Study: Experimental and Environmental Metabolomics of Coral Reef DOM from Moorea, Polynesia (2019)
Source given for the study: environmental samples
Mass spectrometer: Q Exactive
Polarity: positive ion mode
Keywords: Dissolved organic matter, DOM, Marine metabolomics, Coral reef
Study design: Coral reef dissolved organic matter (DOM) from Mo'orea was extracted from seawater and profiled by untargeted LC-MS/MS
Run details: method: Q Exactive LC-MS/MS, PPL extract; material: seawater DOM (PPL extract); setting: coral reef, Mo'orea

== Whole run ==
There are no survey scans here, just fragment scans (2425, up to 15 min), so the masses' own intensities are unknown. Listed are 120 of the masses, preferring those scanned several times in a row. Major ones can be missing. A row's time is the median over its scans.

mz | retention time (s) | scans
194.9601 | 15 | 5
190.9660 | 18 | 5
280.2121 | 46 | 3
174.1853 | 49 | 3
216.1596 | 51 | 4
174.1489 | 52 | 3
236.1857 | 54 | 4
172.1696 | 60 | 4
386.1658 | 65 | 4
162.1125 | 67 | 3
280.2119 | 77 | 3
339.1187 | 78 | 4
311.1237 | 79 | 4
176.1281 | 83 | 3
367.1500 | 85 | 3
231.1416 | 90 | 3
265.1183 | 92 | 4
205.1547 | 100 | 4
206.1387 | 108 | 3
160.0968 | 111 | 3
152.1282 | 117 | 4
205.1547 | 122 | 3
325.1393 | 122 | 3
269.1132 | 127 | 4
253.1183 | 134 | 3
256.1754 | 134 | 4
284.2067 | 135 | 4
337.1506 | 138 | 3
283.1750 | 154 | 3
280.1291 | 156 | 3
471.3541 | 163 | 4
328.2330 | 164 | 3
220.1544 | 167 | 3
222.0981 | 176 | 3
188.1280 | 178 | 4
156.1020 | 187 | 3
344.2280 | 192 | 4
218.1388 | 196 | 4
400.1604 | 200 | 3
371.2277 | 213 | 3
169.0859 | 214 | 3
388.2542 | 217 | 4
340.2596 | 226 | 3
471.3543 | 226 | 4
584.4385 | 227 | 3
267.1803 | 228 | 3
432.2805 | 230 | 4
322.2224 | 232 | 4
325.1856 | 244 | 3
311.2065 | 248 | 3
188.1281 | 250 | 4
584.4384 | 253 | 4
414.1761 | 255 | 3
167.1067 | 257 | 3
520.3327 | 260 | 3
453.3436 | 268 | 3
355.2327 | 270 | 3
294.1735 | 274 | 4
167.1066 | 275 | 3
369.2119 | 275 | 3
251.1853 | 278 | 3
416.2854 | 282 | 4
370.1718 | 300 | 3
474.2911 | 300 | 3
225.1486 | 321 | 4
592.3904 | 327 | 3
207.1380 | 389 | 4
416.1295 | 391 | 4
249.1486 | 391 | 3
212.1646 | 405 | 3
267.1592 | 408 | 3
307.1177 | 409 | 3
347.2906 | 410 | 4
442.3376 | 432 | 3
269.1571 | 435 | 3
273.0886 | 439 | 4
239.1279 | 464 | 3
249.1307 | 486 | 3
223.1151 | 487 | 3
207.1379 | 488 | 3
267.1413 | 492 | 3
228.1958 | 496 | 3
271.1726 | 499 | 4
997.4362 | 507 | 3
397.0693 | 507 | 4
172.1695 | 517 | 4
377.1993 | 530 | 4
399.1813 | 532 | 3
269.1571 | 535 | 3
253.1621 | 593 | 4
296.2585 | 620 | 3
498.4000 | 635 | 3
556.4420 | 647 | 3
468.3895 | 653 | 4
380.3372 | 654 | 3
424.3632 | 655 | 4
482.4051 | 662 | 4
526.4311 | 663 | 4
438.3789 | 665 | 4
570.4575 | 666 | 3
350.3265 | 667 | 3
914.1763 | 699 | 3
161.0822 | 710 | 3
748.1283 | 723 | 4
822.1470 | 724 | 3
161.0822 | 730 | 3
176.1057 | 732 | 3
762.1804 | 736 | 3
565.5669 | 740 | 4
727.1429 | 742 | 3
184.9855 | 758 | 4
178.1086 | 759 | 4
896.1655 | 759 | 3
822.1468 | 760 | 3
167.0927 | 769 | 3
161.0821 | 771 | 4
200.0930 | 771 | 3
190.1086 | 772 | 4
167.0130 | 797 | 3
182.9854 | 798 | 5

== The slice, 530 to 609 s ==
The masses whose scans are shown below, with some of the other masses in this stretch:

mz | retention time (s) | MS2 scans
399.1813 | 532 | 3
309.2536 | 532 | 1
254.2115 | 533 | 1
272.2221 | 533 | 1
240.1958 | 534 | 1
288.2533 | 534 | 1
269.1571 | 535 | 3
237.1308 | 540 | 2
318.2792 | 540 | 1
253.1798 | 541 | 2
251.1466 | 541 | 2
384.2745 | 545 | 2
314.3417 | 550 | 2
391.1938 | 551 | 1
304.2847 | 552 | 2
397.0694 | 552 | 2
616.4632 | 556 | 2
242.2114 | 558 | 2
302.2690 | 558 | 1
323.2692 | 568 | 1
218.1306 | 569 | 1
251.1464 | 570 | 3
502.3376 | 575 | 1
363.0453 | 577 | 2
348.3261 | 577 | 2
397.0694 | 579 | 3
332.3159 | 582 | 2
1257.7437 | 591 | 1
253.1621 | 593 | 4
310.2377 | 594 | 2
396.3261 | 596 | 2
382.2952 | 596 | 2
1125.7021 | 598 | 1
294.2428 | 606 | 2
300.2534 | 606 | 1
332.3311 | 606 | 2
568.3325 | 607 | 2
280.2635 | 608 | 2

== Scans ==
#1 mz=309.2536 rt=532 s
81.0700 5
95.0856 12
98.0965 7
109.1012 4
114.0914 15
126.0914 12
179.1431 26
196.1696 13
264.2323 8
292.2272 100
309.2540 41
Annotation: Ion formula C18H33N2O2+; adduct and structure open. (p = 0.98).
Peak formulas, by exact mass: 81.0700 C6H9+ | 95.0856 C7H11+ | 98.0965 C6H12N+ | 109.1012 C8H13+ | 114.0914 C6H12NO+ | 126.0914 C7H12NO+ | 179.1431 C12H19O+ | 196.1696 C12H22NO+ | 264.2323 C17H30NO+ loss of CH3NO | 292.2272 C18H30NO2+ loss of NH3 | 309.2540 precursor

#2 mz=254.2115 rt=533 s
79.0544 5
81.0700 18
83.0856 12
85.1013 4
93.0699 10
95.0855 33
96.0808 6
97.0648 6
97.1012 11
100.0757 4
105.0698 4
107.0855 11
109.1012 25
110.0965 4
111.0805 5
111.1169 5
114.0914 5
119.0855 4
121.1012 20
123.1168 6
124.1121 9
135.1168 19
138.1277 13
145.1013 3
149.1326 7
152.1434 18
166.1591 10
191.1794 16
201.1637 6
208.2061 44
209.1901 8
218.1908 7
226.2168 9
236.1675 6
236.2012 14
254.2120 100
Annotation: Ion formula C15H28NO2+; adduct and structure open. (p = 0.99).
Peak formulas, by exact mass: 79.0544 C6H7+ | 81.0700 C6H9+ | 83.0856 C6H11+ | 85.1013 C6H13+ | 93.0699 C7H9+ | 95.0855 C7H11+ | 96.0808 C6H10N+ | 97.0648 C6H9O+ | 97.1012 C7H13+ | 100.0757 C5H10NO+ | 105.0698 C8H9+ | 107.0855 C8H11+ | 109.1012 C8H13+ | 110.0965 C7H12N+ | 111.0805 C7H11O+ | 111.1169 C8H15+ | 114.0914 C6H12NO+ | 119.0855 C9H11+ | 121.1012 C9H13+ | 123.1168 C9H15+ | 124.1121 C8H14N+ | 135.1168 C10H15+ | 138.1277 C9H16N+ | 149.1326 C11H17+ | 152.1434 C10H18N+ | 166.1591 C11H20N+ loss of C4H8O2 | 191.1794 C14H23+ loss of CH5NO2 | 201.1637 C15H21+ loss of 2 H2O + NH3 | 208.2061 C14H26N+ loss of CH2O2 | 209.1901 C14H25O+ loss of CH3NO | 218.1908 C15H24N+ loss of 2 H2O | 226.2168 C14H28NO+ loss of CO | 236.2012 C15H26NO+ loss of H2O | 254.2120 precursor

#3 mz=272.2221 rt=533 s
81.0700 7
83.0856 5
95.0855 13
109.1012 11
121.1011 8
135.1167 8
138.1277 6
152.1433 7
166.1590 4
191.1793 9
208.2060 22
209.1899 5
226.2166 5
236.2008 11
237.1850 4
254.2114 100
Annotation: Likely formula C15H29NO3 ([M+H]+, ion C15H30NO3+). (p = 0.98).
Chance of each structure for C15H29NO3 [M+H]+: 15-amino-15-oxopentadecanoic acid, NC(=O)CCCCCCCCCCCCCC(=O)O (in silico) 16% | not listed 84%
Peak formulas, by exact mass: 81.0700 C6H9+ | 83.0856 C6H11+ | 95.0855 C7H11+ | 109.1012 C8H13+ | 121.1011 C9H13+ | 135.1167 C10H15+ | 138.1277 C9H16N+ | 152.1433 C10H18N+ | 166.1590 C11H20N+ | 191.1793 C14H23+ | 208.2060 C14H26N+ loss of CH2O2 + H2O | 209.1899 C14H25O+ loss of CH5NO2 | 226.2166 C14H28NO+ loss of CH2O2 | 236.2008 C15H26NO+ loss of 2 H2O | 237.1850 C15H25O2+ loss of H2O + NH3 | 254.2114 C15H28NO2+ loss of H2O

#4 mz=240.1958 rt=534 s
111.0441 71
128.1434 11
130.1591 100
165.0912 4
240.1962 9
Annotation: Likely formula C14H25NO2 ([M+H]+, ion C14H26NO2+). (p = 0.92).
Chance of each structure for C14H25NO2 [M+H]+: [5-[(octylamino)methyl]furan-2-yl]methanol, CCCCCCCCNCc1ccc(CO)o1 45% | [5-[(dibutylamino)methyl]furan-2-yl]methanol, CCCCN(CCCC)Cc1ccc(CO)o1 24% | [5-[[bis(2-methylpropyl)amino]methyl]furan-2-yl]methanol, CC(C)CN(Cc1ccc(CO)o1)CC(C)C 4% | not listed 27%
Peak formulas, by exact mass: 111.0441 C6H7O2+ | 128.1434 C8H18N+ | 130.1591 C8H20N+ | 240.1962 precursor

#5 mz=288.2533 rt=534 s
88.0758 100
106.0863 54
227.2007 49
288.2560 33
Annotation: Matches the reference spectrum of Lauryl diethanolamide. Formula C16H33NO3, ion [M+H]+, structure CCCCCCCCCCCC(=O)N(CCO)CCO. Chain isomers are possible.
Peak formulas, by exact mass: 88.0758 C4H10NO+ | 106.0863 C4H12NO2+ | 227.2007 C14H27O2+ loss of C2H7NO | 288.2560 precursor

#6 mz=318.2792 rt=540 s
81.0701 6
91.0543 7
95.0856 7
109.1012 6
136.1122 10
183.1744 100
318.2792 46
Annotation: Ion formula C21H36NO+; adduct and structure open. (p = 0.97).
Peak formulas, by exact mass: 81.0701 C6H9+ | 91.0543 C7H7+ | 95.0856 C7H11+ | 109.1012 C8H13+ | 136.1122 C9H14N+ | 183.1744 C12H23O+ | 318.2792 precursor

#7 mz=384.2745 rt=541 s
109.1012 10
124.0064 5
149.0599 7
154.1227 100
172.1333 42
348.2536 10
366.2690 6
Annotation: Likely formula C21H37NO5 ([M+H]+, ion C21H38NO5+). (p = 0.96).
Chance of each structure for C21H37NO5 [M+H]+: O=C(O)CCCCCCCCCCC(=O)NCC1(CC(=O)O)CCCCC1 (in silico) 19% | not listed 81%
Peak formulas, by exact mass: 109.1012 C8H13+ | 149.0599 C9H9O2+ | 154.1227 C9H16NO+ | 172.1333 C9H18NO2+ | 348.2536 C21H34NO3+ loss of 2 H2O

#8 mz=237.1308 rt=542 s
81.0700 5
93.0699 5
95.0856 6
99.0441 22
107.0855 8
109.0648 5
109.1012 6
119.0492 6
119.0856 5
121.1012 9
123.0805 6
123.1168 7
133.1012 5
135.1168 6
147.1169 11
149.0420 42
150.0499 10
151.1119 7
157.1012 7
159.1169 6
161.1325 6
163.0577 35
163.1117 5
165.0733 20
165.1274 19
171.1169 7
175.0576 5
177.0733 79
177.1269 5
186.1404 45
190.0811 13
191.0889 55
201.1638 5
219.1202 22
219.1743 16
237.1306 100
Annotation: Ion formula C14H21OS+; adduct and structure open. (p = 0.90).
Peak formulas, by exact mass: 81.0700 C6H9+ | 93.0699 C7H9+ | 95.0856 C7H11+ | 107.0855 C8H11+ | 109.0648 C7H9O+ | 109.1012 C8H13+ | 119.0492 C8H7O+ | 119.0856 C9H11+ | 121.1012 C9H13+ | 123.0805 C8H11O+ | 123.1168 C9H15+ | 133.1012 C10H13+ | 135.1168 C10H15+ | 147.1169 C11H15+ loss of C3H6OS | 149.0420 C9H9S+ loss of C5H12O | 150.0499 C9H10S+• | 151.1119 C10H15O+ loss of C4H6S | 157.1012 C12H13+ | 159.1169 C12H15+ loss of C2H6OS | 161.1325 C12H17+ loss of C2H4OS | 163.0577 C10H11S+ loss of C4H10O | 163.1117 C11H15O+ loss of C3H6S | 165.0733 C10H13S+ loss of C4H8O | 165.1274 C11H17O+ loss of C3H4S | 171.1169 C13H15+ | 175.0576 C11H11S+ | 177.0733 C11H13S+ loss of C3H8O | 177.1269 C12H17O+ loss of C2H4S | 186.1404 C14H18+• | 190.0811 C12H14S+• | 191.0889 C12H15S+ loss of C2H6O | 219.1202 C14H19S+ loss of H2O | 237.1306 precursor

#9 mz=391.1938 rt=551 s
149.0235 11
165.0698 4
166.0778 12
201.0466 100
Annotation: [M+H]+ of C25H27ClN2, probably Meclizine, Cc1cccc(CN2CCN(C(c3ccccc3)c3ccc(Cl)cc3)CC2)c1. (p = 0.87). Likely class: Benzene and substituted derivatives.
Chance of each structure for C25H27ClN2 [M+H]+: Meclizine, Cc1cccc(CN2CCN(C(c3ccccc3)c3ccc(Cl)cc3)CC2)c1 87% | Cc1ccccc1CN1CCN(C(c2ccccc2)c2ccc(Cl)cc2)CC1 3% | not listed 10%
Peak formulas, by exact mass: 165.0698 C13H9+ | 166.0778 C13H10+• | 201.0466 C13H10Cl+ (piece *C(c1ccccc1)c1ccc(Cl)cc1)

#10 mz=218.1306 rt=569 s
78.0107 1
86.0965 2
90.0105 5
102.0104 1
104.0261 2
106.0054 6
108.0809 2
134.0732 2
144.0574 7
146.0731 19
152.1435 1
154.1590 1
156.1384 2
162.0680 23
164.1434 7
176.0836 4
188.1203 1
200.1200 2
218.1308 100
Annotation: Likely formula C11H20ClNO ([M+H]+, ion C11H21ClNO+). (p = 0.98).
Chance of each structure for C11H20ClNO [M+H]+: CCCCN(C=C(Cl)C=O)CCCC (in silico) 17% | not listed 83%
Peak formulas, by exact mass: 78.0107 C2H5ClN+ | 86.0965 C5H12N+ | 90.0105 C3H5ClN+ | 102.0104 C4H5ClN+ | 104.0261 C4H7ClN+ | 106.0054 C3H5ClNO+ | 108.0809 C7H10N+ | 134.0732 C6H13ClN+ loss of C5H8O | 144.0574 C7H11ClN+ loss of C4H10O | 146.0731 C7H13ClN+ loss of C4H8O | 152.1435 C10H18N+ loss of CH3ClO | 154.1590 C10H20N+ loss of CHClO | 156.1384 C9H18NO+ loss of C2H3Cl | 162.0680 C7H13ClNO+ loss of C4H8 | 164.1434 C11H18N+ | 176.0836 C8H15ClNO+ loss of C3H6 | 188.1203 C10H19ClN+ loss of CH2O | 200.1200 C11H19ClN+ loss of H2O | 218.1308 precursor

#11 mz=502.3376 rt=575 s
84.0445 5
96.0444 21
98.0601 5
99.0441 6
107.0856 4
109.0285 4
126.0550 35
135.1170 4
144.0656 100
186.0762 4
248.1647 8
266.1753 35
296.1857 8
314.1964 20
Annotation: Ion formula C26H48NO8+; adduct and structure open. (p = 0.99).
Peak formulas, by exact mass: 84.0445 C4H6NO+ | 96.0444 C5H6NO+ | 98.0601 C5H8NO+ | 99.0441 C5H7O2+ | 107.0856 C8H11+ | 109.0285 C6H5O2+ | 126.0550 C6H8NO2+ | 135.1170 C10H15+ | 144.0656 C6H10NO3+ | 186.0762 C8H12NO4+ | 248.1647 C15H22NO2+ | 266.1753 C15H24NO3+ | 296.1857 C16H26NO4+ | 314.1964 C16H28NO5+

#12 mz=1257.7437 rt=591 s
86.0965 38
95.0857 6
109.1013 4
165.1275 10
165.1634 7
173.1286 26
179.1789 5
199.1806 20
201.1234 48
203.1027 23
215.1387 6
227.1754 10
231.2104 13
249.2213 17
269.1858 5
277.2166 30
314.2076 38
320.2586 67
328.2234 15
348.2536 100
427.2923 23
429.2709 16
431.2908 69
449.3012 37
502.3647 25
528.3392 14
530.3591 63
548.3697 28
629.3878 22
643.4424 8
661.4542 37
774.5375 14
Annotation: Low-mass fragments fit 173.1286 C8H17N2O2+, 165.1634 C12H21+, 165.1275 C11H17O+, 95.0857 C7H11+, 86.0965 C5H12N+.

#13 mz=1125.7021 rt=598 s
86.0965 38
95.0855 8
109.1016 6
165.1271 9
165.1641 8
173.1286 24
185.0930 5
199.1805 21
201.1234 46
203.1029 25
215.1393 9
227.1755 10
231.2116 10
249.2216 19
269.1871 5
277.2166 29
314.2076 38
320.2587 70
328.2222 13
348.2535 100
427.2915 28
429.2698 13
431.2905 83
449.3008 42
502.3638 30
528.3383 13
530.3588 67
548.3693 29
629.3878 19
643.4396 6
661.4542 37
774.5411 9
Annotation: Low-mass fragments fit 173.1286 C8H17N2O2+, 165.1641 C12H21+, 165.1271 C11H17O+, 109.1016 C8H13+, 95.0855 C7H11+, 86.0965 C5H12N+.

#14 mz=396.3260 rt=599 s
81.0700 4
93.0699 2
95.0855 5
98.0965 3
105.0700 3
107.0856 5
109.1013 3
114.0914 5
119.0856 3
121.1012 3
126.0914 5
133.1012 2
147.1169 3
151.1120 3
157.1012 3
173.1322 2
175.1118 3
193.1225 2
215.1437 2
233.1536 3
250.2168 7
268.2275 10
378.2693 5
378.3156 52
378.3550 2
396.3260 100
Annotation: Ion formula C27H42NO+; adduct and structure open. (p = 0.97).
Chance of each structure: CC1CC(O)C2C(C)C3C(CC4C5CC=C6C=CCCC6(C)C5CCC43C)N2C1 as [M+H]+ 15% | Rubijervine, CC1CCC2C(C)C3C(CC4C5CC=C6CC(O)CCC6(C)C5CC(O)C43C)N2C1 as [M+H-H2O]+ 4% | not listed 81%
Peak formulas, by exact mass: 81.0700 C6H9+ | 93.0699 C7H9+ | 95.0855 C7H11+ | 98.0965 C6H12N+ | 105.0700 C8H9+ | 107.0856 C8H11+ | 109.1013 C8H13+ | 114.0914 C6H12NO+ | 119.0856 C9H11+ | 121.1012 C9H13+ | 126.0914 C7H12NO+ | 133.1012 C10H13+ | 147.1169 C11H15+ | 151.1120 C10H15O+ | 157.1012 C12H13+ | 173.1322 C13H17+ | 175.1118 C12H15O+ | 215.1437 C15H19O+ | 250.2168 C16H28NO+ | 378.3156 C27H40N+ loss of H2O | 396.3260 precursor

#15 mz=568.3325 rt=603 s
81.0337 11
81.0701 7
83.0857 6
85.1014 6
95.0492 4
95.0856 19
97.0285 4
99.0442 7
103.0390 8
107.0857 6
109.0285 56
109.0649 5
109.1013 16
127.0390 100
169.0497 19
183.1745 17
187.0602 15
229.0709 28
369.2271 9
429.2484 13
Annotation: [M+NH4]+ of C26H46O12; a weak lead is CCCCCCCCCCCC(=O)OC1C(O)C(COC(C)=O)OC(OCC(O)C(O)CO)C1OC(C)=O or something close to it. (p = 0.51).
Peak formulas, by exact mass: 81.0337 C5H5O+ | 81.0701 C6H9+ | 83.0857 C6H11+ | 85.1014 C6H13+ | 95.0492 C6H7O+ | 95.0856 C7H11+ | 97.0285 C5H5O2+ | 99.0442 C5H7O2+ | 103.0390 C4H7O3+ | 107.0857 C8H11+ | 109.0285 C6H5O2+ | 109.0649 C7H9O+ | 109.1013 C8H13+ | 127.0390 C6H7O3+ | 169.0497 C8H9O4+ | 183.1745 C12H23O+ | 187.0602 C8H11O5+ | 229.0709 C10H13O6+

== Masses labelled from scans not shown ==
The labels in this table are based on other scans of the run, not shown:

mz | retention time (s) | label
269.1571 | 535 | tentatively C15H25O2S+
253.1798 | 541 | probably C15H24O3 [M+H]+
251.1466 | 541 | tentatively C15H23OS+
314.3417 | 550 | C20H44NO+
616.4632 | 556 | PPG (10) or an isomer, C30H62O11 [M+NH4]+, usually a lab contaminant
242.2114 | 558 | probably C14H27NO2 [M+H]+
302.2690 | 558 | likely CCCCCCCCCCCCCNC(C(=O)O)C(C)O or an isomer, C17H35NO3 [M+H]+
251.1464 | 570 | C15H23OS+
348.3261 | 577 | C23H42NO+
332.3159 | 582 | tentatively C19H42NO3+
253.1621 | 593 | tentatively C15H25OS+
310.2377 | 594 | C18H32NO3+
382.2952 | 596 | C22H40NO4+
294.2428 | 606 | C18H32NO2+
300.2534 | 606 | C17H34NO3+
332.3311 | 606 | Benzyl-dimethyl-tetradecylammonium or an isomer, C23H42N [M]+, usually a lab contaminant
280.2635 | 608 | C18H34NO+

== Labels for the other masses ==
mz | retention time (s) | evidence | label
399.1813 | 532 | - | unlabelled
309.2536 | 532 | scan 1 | C18H33N2O2+
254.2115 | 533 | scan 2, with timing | probably [M+H-H2O]+ of the molecule that gives 272.2221 (C15H29NO3)
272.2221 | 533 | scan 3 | probably C15H29NO3 [M+H]+
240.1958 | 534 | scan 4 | probably C14H25NO2 [M+H]+
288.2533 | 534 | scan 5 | putatively Lauryl diethanolamide or an isomer, C16H33NO3 [M+H]+, usually a lab contaminant
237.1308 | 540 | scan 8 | C14H21OS+
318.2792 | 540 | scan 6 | C21H36NO+
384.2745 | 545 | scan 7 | probably C21H37NO5 [M+H]+
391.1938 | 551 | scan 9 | likely Meclizine, C25H27ClN2 [M+H]+
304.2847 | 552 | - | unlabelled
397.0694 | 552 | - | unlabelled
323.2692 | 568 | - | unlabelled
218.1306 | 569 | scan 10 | probably C11H20ClNO [M+H]+
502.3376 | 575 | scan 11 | C26H48NO8+
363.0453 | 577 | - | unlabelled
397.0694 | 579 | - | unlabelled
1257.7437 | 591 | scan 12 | unlabelled
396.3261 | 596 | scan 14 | C27H42NO+
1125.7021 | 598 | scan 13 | unlabelled
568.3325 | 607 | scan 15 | tentatively CCCCCCCCCCCC(=O)OC1C(O)C(COC(C)=O)OC(OCC(O)C(O)CO)C1OC(C)=O or an isomer, C26H46O12 [M+NH4]+

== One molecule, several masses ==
- At 533 s, 2 masses probably come from one molecule, C15H29NO3: 272.2221 [M+H]+ and 254.2115 [M+H-H2O]+.